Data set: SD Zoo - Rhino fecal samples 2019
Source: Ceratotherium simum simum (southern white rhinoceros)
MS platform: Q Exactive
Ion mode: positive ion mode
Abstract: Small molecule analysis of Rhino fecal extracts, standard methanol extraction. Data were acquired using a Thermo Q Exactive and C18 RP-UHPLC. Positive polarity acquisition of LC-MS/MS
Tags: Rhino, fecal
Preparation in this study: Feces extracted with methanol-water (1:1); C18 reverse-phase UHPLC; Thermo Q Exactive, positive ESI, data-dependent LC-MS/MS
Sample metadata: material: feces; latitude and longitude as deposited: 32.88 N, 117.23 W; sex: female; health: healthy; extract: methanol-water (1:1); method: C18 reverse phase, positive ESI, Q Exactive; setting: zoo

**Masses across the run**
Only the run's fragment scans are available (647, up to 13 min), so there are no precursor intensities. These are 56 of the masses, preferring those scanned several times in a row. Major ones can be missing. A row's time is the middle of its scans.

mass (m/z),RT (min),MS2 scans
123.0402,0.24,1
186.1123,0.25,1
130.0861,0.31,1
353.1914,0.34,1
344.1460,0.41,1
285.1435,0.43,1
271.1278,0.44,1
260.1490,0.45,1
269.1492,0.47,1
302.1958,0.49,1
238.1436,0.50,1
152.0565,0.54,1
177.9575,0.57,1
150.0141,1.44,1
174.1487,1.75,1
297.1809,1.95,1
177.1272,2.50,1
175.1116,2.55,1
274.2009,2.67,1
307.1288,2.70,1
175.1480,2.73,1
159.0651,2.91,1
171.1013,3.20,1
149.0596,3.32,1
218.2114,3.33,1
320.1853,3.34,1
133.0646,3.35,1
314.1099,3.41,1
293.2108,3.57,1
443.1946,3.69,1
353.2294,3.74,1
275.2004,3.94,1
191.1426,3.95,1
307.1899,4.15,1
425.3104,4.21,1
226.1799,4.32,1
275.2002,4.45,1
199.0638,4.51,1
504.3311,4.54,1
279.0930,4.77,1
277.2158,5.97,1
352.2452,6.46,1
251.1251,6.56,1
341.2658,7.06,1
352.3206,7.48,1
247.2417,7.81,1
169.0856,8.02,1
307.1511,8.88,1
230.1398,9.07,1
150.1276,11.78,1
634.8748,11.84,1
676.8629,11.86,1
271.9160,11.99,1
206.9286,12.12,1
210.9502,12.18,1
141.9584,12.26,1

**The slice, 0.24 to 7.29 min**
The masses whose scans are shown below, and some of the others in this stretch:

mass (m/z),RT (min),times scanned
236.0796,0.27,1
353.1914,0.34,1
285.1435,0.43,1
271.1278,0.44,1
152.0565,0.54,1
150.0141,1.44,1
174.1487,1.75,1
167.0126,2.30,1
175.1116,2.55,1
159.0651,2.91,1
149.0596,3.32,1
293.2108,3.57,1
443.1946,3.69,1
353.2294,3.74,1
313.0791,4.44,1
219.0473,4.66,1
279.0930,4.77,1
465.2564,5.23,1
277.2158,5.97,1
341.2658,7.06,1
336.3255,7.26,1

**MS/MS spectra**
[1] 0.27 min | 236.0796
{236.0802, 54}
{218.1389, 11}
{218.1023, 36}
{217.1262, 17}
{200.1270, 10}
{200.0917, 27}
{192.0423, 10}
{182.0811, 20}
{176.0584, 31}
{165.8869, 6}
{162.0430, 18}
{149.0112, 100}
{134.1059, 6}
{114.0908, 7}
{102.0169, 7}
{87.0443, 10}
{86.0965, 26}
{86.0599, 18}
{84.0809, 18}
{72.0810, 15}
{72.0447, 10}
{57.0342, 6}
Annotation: Mass differences fit C2H4O2 to 176.0584. Fragments with one fitting formula: 87.0443 C4H7O2+, 86.0965 C5H12N+, 86.0599 C4H8NO+, 84.0809 C5H10N+, 72.0810 C4H10N+, 72.0447 C3H6NO+. Formula: undetermined. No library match.

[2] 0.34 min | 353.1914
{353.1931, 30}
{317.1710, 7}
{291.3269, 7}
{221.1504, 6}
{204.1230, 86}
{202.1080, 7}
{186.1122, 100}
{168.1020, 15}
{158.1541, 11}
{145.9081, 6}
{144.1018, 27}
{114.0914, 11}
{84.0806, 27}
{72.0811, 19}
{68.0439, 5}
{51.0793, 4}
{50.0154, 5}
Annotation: Likely formula C14H28N2O8 ([M+H]+, ion C14H29N2O8+). Confidence 0.85.
Peak formulas, by exact mass: 72.0811 C4H10N+ | 84.0806 C5H10N+ | 114.0914 C6H12NO+ | 144.1018 C7H14NO2+ | 158.1541 C9H20NO+ loss of C5H9NO7 | 168.1020 C9H14NO2+ | 186.1122 C9H16NO3+ loss of C5H13NO5 | 202.1080 C9H16NO4+ loss of C5H13NO4 | 204.1230 C9H18NO4+ loss of C5H11NO4 | 221.1504 C9H21N2O4+ loss of C5H8O4 | 317.1710 C14H25N2O6+ loss of 2 H2O | 353.1931 C14H29N2O8+ precursor

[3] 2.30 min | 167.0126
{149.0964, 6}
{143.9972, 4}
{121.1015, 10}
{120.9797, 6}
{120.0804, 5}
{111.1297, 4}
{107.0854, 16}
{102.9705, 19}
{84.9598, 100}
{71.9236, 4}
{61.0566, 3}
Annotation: Reads as inorganic or metal-containing ion. Confidence 0.80.

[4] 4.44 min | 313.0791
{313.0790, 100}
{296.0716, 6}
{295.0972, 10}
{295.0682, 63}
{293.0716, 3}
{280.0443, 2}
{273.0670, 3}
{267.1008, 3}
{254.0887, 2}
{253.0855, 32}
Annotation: [M+H]+ of C14H11F3N2O3; best candidate, uncertain: 5-Hydroxyflunixin, Cc1c(Nc2ncc(O)cc2C(=O)O)cccc1C(F)(F)F. Confidence 0.52. Class: Benzene and substituted derivatives.
Chance of each structure for C14H11F3N2O3 [M+H]+: 5-Hydroxyflunixin, Cc1c(Nc2ncc(O)cc2C(=O)O)cccc1C(F)(F)F (52%) | COc1ccc(Nc2ncccc2C(=O)O)cc1C(F)(F)F (7%) | COc1cc(Nc2ncccc2C(=O)O)cc(C(F)(F)F)c1 (5%) | COc1ccc(C(F)(F)F)cc1Nc1ncccc1C(=O)O (3%) | not listed (33%)
Peak formulas, by exact mass: 295.0682 C14H10F3N2O2+ loss of H2O | 313.0790 C14H12F3N2O3+ precursor

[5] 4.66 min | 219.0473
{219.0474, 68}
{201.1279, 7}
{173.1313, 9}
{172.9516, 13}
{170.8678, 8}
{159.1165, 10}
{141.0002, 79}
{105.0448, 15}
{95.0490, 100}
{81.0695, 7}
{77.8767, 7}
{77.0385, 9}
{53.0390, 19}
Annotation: [M+H]+ of C12H10O2S, probably Diphenylsulfone, O=S(=O)(c1ccccc1)c1ccccc1. Confidence 0.88. Class: Benzene and substituted derivatives.
Chance of each structure for C12H10O2S [M+H]+: Diphenylsulfone, O=S(=O)(c1ccccc1)c1ccccc1 (88%) | not listed (12%)
Peak formulas, by exact mass: 53.0390 C4H5+ loss of C8H6O2S | 77.0385 C6H5+ phenyl | 95.0490 C6H7O+ loss of C6H4OS | 141.0002 C6H5O2S+ (piece *S(=O)(=O)c1ccccc1) | 219.0474 C12H11O2S+ precursor

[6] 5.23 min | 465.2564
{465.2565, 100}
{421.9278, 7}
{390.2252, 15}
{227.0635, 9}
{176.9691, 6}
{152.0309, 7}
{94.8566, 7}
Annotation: Likely formula C22H38N2O7 ([M+Na]+, ion C22H38N2NaO7+). This ion alone may not settle the call. Confidence 0.84.
Peak formulas, by exact mass: 152.0309 C5H7NNaO3+ | 227.0635 C7H12N2NaO5+ | 390.2252 C20H33NNaO5+ loss of C2H5NO2 | 465.2565 C22H38N2NaO7+ precursor

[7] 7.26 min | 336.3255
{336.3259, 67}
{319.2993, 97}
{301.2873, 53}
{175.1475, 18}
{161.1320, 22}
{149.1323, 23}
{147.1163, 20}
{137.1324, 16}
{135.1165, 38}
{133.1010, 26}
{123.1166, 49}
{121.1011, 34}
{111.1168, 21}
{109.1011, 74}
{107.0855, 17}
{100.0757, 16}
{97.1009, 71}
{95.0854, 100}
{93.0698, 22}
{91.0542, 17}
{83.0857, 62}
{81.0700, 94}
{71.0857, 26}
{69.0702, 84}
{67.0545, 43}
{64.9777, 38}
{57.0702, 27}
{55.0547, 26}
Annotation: A weak lead: FA 22:2 amide, C22H41NO, [M+H]+. Confidence 0.61.
Peak formulas, by exact mass: 55.0547 C4H7+ | 57.0702 C4H9+ | 67.0545 C5H7+ | 69.0702 C5H9+ | 71.0857 C5H11+ | 81.0700 C6H9+ | 83.0857 C6H11+ | 91.0542 C7H7+ | 93.0698 C7H9+ | 95.0854 C7H11+ | 97.1009 C7H13+ | 100.0757 C5H10NO+ | 107.0855 C8H11+ | 109.1011 C8H13+ | 111.1168 C8H15+ | 121.1011 C9H13+ | 123.1166 C9H15+ | 133.1010 C10H13+ | 135.1165 C10H15+ | 137.1324 C10H17+ loss of C12H25NO | 147.1163 C11H15+ | 149.1323 C11H17+ loss of C11H25NO | 161.1320 C12H17+ | 175.1475 C13H19+ | 319.2993 C22H39O+ loss of NH3 | 336.3259 C22H42NO+ precursor

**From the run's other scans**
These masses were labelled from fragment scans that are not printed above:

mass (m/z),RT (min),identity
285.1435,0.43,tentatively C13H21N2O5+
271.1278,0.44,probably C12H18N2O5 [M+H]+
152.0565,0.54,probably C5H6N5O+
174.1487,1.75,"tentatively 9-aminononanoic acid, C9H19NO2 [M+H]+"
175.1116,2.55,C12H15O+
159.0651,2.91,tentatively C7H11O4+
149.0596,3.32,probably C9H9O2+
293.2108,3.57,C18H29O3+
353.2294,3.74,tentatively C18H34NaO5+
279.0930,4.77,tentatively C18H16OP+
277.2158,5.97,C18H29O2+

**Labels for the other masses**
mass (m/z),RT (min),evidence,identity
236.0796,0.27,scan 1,no label
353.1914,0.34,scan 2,probably C14H28N2O8 [M+H]+
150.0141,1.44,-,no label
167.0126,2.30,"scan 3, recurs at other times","probably an inorganic or metal-containing ion (perhaps background, or a peak's tail)"
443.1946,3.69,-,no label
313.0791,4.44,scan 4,"tentatively 5-Hydroxyflunixin, C14H11F3N2O3 [M+H]+"
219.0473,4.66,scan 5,"likely Diphenylsulfone, C12H10O2S [M+H]+, usually a lab contaminant"
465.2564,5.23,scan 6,probably C22H38N2O7 [M+Na]+
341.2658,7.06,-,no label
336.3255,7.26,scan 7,"tentatively FA 22:2 amide, C22H41NO [M+H]+, usually a lab contaminant"